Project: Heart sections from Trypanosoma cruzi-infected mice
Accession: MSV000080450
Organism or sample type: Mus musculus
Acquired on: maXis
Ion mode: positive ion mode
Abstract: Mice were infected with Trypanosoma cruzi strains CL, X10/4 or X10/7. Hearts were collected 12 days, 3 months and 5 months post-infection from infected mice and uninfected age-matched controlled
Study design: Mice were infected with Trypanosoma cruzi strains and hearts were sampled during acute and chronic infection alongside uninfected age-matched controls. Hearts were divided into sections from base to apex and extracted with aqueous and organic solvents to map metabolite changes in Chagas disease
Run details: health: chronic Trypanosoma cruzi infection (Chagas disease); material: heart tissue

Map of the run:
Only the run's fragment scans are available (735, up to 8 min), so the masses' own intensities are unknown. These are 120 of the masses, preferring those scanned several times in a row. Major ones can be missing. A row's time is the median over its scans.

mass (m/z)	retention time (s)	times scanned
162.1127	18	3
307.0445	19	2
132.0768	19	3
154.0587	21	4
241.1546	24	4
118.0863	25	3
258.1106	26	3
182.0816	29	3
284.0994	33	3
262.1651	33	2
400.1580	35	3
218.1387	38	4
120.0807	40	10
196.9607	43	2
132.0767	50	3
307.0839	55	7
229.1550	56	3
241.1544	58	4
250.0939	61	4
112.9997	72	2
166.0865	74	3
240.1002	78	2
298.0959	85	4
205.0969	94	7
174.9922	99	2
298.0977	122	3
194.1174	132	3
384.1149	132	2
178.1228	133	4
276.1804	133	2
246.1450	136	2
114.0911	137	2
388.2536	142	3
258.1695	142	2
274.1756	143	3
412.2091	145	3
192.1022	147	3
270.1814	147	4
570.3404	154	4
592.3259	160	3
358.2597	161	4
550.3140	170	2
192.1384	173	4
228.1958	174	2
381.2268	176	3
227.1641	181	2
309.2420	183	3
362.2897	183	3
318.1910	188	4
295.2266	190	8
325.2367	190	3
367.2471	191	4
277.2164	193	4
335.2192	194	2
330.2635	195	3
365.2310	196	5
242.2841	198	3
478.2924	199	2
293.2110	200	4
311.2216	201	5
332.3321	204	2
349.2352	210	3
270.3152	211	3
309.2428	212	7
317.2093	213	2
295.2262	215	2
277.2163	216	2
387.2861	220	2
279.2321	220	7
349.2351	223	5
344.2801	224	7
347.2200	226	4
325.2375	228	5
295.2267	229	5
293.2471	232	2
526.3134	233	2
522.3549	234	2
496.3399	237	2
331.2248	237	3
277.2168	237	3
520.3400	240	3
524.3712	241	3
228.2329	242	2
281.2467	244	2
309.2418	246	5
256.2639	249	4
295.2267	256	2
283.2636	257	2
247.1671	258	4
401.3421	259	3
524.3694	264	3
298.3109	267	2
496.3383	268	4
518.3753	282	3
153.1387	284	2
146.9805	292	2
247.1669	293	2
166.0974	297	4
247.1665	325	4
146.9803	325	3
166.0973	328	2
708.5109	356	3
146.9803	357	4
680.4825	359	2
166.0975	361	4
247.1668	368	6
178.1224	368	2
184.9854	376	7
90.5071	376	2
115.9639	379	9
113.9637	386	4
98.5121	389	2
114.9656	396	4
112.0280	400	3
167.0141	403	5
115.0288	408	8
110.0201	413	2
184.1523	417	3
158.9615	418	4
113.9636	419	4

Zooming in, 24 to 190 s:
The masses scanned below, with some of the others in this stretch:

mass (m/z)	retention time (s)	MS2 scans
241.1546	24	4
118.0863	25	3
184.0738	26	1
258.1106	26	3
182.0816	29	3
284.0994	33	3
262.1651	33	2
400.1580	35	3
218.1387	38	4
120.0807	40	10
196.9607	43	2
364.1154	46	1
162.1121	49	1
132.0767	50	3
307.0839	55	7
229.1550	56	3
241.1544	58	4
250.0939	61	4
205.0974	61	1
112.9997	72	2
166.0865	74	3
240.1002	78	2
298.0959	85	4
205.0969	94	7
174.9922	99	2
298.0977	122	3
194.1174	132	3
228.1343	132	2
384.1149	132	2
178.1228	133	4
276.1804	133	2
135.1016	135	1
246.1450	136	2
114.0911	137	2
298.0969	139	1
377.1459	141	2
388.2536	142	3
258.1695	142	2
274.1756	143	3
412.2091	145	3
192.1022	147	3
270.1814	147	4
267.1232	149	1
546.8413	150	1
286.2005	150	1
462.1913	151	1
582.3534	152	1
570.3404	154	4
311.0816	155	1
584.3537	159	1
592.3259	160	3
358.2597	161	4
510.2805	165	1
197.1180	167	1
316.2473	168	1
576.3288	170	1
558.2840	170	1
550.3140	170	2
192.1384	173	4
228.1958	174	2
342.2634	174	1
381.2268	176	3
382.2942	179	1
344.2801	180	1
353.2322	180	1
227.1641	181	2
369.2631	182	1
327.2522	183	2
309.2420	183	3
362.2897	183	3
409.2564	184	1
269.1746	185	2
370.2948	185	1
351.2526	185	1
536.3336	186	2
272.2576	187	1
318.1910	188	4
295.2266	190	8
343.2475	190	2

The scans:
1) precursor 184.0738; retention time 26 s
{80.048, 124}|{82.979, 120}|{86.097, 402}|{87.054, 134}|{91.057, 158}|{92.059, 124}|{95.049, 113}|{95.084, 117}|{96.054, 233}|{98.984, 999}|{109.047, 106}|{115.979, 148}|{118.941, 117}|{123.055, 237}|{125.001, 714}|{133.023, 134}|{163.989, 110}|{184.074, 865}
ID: Fragments: 125.001 C2H6O4P+, 98.984 H4O4P+, 86.097 C5H12N+. Ion formula C5H15NO4P+; adduct and structure open. Possibly formed in the source. Confidence 0.99.

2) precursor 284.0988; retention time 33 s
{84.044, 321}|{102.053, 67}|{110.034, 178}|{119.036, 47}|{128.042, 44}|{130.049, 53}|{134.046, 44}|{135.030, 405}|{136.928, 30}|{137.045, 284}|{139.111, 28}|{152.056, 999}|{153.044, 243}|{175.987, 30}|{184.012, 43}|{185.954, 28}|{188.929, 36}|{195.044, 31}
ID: Peaks explained: 135.030 C5H3N4O+, 134.046 C5H4N5+, 110.034 C4H4N3O+. Formula C10H13N5O5, ion [M+H]+. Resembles Guanosine (Nc1nc2c(ncn2C2OC(CO)C(O)C2O)c(=O)[nH]1) but not peak for peak; possibly an isomer.

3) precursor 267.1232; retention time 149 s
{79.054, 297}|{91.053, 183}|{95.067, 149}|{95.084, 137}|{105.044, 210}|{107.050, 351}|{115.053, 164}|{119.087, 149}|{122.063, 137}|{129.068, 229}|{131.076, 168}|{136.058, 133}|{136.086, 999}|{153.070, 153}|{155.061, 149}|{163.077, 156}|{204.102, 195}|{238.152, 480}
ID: Ion formula C14H19O5+; adduct and structure open. A better scan would help confirm this. Some main peaks are unassigned, so the spectrum may be mixed.

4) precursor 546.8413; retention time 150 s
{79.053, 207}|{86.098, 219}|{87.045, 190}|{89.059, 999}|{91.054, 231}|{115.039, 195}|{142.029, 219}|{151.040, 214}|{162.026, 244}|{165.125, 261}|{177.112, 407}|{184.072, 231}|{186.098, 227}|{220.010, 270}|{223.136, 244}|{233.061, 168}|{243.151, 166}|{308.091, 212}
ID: Fragments with one fitting formula: 115.039 C5H7O3+, 91.054 C7H7+, 89.059 C4H9O2+, 87.045 C4H7O2+. Possible markers: 91.054 (benzyl or tropylium), 89.059 (polyethylene glycol unit).

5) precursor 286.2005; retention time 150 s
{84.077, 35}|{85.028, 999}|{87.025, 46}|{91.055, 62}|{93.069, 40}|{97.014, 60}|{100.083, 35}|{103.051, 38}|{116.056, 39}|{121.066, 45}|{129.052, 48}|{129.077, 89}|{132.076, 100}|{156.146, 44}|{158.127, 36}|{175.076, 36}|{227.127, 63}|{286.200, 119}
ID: Tentative composition C15H28NO4+. Confidence 0.80.

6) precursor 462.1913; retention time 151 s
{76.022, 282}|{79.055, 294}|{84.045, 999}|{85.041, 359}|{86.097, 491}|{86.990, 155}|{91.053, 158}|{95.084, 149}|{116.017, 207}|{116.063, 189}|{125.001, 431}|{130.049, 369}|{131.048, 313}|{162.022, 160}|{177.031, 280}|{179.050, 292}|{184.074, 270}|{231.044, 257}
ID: Peaks explained: 130.049 C5H8NO3+, 86.097 C5H12N+, 84.045 C4H6NO+. C19H32N3O8S+; most likely C19H31N3O8S as [M+H]+. No structure assigned. Confidence 0.73.

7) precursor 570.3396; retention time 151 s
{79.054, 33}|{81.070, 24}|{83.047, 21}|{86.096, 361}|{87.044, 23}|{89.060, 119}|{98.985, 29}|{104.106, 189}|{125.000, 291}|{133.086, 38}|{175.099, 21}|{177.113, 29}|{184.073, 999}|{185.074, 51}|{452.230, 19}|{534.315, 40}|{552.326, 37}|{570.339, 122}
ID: Fragments with one fitting formula: 104.106 C5H14NO+, 89.060 C4H9O2+, 86.096 C5H12N+. Possible markers: 104.106 (choline). Candidate ion formulas, none certain: C31H49NNaO7+, score 0.29.

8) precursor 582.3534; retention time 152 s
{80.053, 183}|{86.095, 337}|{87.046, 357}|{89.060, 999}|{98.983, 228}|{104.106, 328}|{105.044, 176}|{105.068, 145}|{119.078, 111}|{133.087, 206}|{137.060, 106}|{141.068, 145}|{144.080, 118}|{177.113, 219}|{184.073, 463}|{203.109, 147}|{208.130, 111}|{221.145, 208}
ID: Lipid: LPC 23:6 (C31H52NO7P, [M+H]+).

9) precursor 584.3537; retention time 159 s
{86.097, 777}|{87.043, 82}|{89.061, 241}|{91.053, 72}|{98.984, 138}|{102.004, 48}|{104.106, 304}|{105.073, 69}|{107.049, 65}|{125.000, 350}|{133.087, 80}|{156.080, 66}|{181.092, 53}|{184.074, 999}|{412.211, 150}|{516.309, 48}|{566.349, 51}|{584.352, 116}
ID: Peaks explained: 184.074 C5H15NO4P+, 125.000 C2H6O4P+, 86.097 C5H12N+. A weak lead: PC 19:0;O2, C27H54NO10P, [M+H]+. Confidence 0.62.

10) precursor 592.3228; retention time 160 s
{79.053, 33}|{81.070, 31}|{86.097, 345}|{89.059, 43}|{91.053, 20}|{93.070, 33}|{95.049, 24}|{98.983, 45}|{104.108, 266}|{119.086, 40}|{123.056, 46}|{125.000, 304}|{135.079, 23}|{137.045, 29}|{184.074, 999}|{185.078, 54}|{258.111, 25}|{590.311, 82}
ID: Assigned product ions: 184.074 C5H15NO4P+, 86.097 C5H12N+. Tentatively 2-(prostaglandin H2)-glycero-3-phosphocholine, CCCCCC(O)C=CC1C2CC(OO2)C1CC=CCCCC(=O)OC(CO)COP(=O)([O-])OCC[N+](C)(C)C or a related isomer (C28H50NO10P, [M+H]+). Confidence 0.51.
Chance of each structure for C28H50NO10P [M+H]+: 2-(prostaglandin H2)-glycero-3-phosphocholine, CCCCCC(O)C=CC1C2CC(OO2)C1CC=CCCCC(=O)OC(CO)COP(=O)([O-])OCC[N+](C)(C)C 0.16; 2-(prostaglandin E2)-glycero-3-phosphocholine, CCCCCC(O)C=CC1C(O)CC(=O)C1CC=CCCCC(=O)OC(CO)COP(=O)([O-])OCC[N+](C)(C)C 0.12; something else 0.72

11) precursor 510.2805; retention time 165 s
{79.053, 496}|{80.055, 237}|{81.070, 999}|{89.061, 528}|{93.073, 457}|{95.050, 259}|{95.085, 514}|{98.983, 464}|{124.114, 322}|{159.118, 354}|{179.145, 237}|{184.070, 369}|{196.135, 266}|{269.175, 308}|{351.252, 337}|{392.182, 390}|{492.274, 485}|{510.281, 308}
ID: Fragments with one fitting formula: 95.085 C7H11+, 95.050 C6H7O+, 81.070 C6H9+.

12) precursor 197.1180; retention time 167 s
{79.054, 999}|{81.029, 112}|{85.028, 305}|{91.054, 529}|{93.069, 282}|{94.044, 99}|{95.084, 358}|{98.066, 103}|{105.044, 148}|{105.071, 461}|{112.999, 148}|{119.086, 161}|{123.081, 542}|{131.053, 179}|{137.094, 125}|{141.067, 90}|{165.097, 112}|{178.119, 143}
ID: Tentative composition C11H17O3+. Confidence 0.89.

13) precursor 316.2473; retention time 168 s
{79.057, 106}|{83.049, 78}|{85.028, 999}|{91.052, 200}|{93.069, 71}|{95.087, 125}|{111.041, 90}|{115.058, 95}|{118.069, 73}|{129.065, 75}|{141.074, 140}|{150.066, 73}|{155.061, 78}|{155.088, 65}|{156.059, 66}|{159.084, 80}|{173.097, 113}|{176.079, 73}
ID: Fragment formulas: 173.097 C12H13O+, 93.069 C7H9+, 85.028 C4H5O2+, 83.049 C5H7O+. Ion formula C17H34NO4+; adduct and structure open. Confidence 0.98.

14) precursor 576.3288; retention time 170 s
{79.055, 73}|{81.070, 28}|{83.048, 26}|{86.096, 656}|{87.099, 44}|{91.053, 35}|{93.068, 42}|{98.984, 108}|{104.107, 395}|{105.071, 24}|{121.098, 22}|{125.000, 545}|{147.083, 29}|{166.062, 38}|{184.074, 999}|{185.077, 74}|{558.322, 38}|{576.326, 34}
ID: C28H51NO9P+; most likely C28H50NO9P as [M+H]+. No structure assigned. Confidence 0.94.

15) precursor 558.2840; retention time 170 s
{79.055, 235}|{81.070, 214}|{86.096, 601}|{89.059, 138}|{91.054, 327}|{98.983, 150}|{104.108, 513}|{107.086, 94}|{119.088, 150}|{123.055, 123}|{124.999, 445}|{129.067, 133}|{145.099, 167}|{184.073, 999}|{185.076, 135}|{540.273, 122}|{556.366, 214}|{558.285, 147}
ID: Neutral losses: H2O to 540.273. Fragments with one fitting formula: 104.108 C5H14NO+, 91.054 C7H7+, 86.096 C5H12N+, 81.070 C6H9+, 79.055 C6H7+. Possible markers: 104.108 (choline), 91.054 (benzyl or tropylium).

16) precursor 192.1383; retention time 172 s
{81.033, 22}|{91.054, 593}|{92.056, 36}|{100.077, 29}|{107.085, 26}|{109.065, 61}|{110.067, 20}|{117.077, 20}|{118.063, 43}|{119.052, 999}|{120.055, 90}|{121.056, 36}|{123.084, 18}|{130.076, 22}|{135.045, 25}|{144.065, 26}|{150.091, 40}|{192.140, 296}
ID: Ion formula C12H18NO+; adduct and structure open. A better scan would help confirm this. Some main peaks are unassigned, so the spectrum may be mixed.

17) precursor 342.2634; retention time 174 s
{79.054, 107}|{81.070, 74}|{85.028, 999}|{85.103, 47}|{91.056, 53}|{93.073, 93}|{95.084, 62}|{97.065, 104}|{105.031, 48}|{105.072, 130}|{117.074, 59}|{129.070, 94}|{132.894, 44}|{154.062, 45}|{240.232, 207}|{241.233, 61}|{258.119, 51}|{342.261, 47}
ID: Tentative composition C19H36NO4+. Confidence 0.84.

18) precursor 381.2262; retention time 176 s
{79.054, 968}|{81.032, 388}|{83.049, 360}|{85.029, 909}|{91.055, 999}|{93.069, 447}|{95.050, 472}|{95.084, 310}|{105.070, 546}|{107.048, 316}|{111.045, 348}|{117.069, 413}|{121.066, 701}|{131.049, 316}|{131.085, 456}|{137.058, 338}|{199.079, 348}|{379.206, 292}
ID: Fragments with one fitting formula: 121.066 C8H9O+, 105.070 C8H9+, 91.055 C7H7+, 85.029 C4H5O2+, 79.054 C6H7+. Possible markers: 91.055 (benzyl or tropylium).

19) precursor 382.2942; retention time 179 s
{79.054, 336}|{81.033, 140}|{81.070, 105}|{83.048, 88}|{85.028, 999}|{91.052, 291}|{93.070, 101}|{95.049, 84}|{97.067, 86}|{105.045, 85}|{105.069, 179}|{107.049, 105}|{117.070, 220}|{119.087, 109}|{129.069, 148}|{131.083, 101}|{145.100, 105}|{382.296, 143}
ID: Assigned ions: 129.069 C10H9+, 117.070 C9H9+, 105.069 C8H9+, 85.028 C4H5O2+, 81.033 C5H5O+, 79.054 C6H7+. Ion formula C22H40NO4+; adduct and structure open. Confidence 1.00.

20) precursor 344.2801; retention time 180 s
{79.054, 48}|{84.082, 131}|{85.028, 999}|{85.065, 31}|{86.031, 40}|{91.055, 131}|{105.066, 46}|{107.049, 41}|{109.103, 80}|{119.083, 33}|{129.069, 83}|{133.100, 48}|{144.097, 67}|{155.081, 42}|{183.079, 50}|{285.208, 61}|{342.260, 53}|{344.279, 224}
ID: Ion formula C19H38NO4+; adduct and structure open. Confidence 0.99. Class: Fatty Acyls.

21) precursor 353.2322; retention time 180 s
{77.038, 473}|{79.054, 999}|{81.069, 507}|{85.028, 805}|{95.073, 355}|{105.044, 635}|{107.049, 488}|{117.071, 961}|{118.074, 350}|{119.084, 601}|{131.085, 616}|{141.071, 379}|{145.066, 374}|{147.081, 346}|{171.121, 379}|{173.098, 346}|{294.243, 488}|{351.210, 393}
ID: Fragment formulas: 131.085 C10H11+, 117.071 C9H9+, 85.028 C4H5O2+, 79.054 C6H7+. C20H33O5+; most likely C20H32O5 as [M+H]+. No structure assigned.

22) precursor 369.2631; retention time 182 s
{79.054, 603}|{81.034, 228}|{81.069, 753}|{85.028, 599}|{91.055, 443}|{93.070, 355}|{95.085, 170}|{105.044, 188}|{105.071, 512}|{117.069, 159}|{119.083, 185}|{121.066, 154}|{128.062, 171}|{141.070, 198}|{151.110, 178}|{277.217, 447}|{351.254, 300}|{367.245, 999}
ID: Neutral losses: H2O to 351.254. C21H37O5+; most likely C21H36O5 as [M+H]+. No structure assigned. Confidence 0.78.

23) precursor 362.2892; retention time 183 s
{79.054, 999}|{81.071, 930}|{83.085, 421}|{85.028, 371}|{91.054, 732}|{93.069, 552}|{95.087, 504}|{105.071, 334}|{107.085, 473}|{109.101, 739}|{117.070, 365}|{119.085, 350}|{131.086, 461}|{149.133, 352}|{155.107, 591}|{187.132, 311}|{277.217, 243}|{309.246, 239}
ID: Probably FA 18:1;O3 methyl ester, C19H36O5, as [M+NH4]+. Confidence 0.76.

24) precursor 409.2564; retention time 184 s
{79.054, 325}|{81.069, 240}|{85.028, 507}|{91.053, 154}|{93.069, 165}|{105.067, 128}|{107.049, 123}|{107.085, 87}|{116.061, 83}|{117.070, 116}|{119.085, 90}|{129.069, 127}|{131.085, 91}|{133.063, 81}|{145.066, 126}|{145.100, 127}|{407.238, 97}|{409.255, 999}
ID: Fragments with one fitting formula: 117.070 C9H9+, 93.069 C7H9+, 85.028 C4H5O2+, 81.069 C6H9+, 79.054 C6H7+. Candidate ion formulas, none certain: C21H38NaO6+, score 0.15.

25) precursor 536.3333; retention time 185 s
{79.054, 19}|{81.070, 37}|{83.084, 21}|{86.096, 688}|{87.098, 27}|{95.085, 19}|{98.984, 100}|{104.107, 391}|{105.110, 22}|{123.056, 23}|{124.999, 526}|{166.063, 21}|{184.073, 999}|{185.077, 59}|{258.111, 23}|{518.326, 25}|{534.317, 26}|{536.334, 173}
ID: C26H51NO8P+; most likely C26H50NO8P as [M+H]+. No structure assigned. Confidence 0.99. Class: Glycerophospholipids.

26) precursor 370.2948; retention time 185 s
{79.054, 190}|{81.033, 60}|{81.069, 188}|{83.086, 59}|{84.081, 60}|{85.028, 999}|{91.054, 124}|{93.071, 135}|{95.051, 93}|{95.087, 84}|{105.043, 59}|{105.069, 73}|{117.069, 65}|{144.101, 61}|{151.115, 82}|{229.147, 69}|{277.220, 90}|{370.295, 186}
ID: Lipid: CAR 14:1 (C21H39NO4, [M+H]+). The chain is known only by its carbons and double bonds.

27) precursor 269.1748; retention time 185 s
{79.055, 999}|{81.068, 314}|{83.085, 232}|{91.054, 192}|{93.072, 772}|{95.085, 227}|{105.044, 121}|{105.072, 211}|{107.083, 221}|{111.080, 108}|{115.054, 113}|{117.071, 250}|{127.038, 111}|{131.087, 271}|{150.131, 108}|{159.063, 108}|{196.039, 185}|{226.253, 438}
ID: Assigned product ions: 117.071 C9H9+, 79.055 C6H7+. Ion formula C15H25O4+; adduct and structure open. Some main peaks are unassigned, so the spectrum may be mixed.

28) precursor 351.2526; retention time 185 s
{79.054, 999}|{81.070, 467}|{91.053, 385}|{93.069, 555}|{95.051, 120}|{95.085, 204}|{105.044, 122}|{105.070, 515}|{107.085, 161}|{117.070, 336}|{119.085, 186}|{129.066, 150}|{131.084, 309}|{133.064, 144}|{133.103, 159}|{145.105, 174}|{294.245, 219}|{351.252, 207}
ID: Appears at about the same time as scan 22, and together they fit one molecule, C21H36O5, as [M+H]+ there and [M+H-H2O]+ here. The ion is then C21H35O4+.

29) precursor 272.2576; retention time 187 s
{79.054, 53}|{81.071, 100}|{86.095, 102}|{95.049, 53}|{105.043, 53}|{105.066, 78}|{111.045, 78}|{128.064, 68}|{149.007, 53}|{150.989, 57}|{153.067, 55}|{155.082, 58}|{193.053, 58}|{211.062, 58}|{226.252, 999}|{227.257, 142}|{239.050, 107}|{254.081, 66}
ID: Neutral losses: CH2O2 to 226.252. C16H34NO2+; most likely C16H33NO2 as [M+H]+. No structure assigned. Confidence 0.80.
Chance of each structure for C16H33NO2 [M+H]+: 2-(decylamino)-3-methylpentanoic acid, CCCCCCCCCCNC(C(=O)O)C(C)CC 0.10; 3-methyl-2-(undecylamino)butanoic acid, CCCCCCCCCCCNC(C(=O)O)C(C)C 0.05; something else 0.85

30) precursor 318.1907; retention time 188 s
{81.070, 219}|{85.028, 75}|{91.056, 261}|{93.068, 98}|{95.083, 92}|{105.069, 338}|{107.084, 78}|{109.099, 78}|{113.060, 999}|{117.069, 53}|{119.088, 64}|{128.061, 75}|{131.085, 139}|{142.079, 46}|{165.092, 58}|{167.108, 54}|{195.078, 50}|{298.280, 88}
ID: Tentative composition C15H28NO6+. A better scan would help confirm this. Confidence 0.75.

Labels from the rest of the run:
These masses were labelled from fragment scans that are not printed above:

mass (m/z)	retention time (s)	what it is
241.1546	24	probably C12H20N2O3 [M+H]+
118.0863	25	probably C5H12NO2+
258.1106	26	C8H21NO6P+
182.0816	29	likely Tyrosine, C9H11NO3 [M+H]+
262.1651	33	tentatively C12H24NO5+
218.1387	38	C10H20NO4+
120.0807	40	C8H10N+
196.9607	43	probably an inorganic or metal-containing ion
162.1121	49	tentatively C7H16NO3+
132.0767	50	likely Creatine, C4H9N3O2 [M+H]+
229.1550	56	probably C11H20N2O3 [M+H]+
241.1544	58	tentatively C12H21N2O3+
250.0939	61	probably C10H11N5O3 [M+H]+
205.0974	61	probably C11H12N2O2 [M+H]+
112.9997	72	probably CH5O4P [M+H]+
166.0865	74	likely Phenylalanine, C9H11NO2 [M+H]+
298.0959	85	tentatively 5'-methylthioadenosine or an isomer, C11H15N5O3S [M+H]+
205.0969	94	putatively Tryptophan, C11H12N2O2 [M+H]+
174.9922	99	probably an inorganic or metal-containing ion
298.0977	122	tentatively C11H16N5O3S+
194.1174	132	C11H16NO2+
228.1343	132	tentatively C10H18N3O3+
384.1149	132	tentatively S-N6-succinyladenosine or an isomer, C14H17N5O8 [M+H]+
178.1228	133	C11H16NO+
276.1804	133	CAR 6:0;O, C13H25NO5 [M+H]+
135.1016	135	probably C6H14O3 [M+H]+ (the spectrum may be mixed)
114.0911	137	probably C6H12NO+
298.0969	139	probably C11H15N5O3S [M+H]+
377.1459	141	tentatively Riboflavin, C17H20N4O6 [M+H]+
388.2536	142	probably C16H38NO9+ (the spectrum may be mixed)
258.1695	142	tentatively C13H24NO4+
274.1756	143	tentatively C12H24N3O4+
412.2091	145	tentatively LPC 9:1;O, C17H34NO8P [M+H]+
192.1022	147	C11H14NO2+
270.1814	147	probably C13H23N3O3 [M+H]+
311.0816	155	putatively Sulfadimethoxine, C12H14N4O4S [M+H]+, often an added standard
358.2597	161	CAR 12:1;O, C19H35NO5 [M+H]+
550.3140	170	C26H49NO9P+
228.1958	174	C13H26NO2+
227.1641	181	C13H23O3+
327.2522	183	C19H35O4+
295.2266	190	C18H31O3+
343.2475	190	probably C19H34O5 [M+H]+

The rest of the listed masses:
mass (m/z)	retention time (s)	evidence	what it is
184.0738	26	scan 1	C5H15NO4P+
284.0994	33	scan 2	tentatively Guanosine or an isomer, C10H13N5O5 [M+H]+
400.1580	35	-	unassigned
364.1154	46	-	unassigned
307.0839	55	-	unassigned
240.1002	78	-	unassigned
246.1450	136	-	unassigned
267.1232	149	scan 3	probably C14H19O5+ (the spectrum may be mixed)
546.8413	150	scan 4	unassigned
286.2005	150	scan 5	tentatively C15H28NO4+
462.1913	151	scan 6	probably C19H31N3O8S [M+H]+
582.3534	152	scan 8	LPC 23:6, C31H52NO7P [M+H]+
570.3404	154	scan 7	unassigned
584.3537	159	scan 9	tentatively PC 19:0;O2, C27H54NO10P [M+H]+
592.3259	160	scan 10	tentatively 2-(prostaglandin H2)-glycero-3-phosphocholine or an isomer, C28H50NO10P [M+H]+
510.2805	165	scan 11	unassigned
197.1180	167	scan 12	tentatively C11H17O3+
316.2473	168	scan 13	C17H34NO4+
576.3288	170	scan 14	probably C28H50NO9P [M+H]+
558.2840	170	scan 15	unassigned
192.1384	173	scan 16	probably C12H18NO+ (the spectrum may be mixed)
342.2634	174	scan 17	tentatively C19H36NO4+
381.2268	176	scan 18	unassigned
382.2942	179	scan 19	C22H40NO4+
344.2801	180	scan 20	C19H38NO4+
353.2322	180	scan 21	probably C20H32O5 [M+H]+
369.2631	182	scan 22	probably C21H36O5 [M+H]+
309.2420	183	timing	probably [M+H-2H2O]+ of the molecule that gives 362.2897 (likely FA 18:1;O3 methyl ester)
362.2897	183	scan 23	likely FA 18:1;O3 methyl ester, C19H36O5 [M+NH4]+
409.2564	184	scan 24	unassigned
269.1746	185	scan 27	probably C15H25O4+ (the spectrum may be mixed)
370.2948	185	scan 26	CAR 14:1, C21H39NO4 [M+H]+
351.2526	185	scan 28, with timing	probably [M+H-H2O]+ of the molecule that gives 369.2631 (C21H36O5)
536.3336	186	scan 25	probably C26H50NO8P [M+H]+
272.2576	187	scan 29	probably C16H33NO2 [M+H]+
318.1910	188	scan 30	tentatively C15H28NO6+

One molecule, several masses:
- At 182 s, 2 masses probably come from one molecule, C21H36O5: 369.2631 [M+H]+ and 351.2526 [M+H-H2O]+.
- At 183 s, 2 masses probably come from one molecule, likely FA 18:1;O3 methyl ester (C19H36O5): 362.2897 [M+NH4]+ and 309.2420 [M+H-2H2O]+.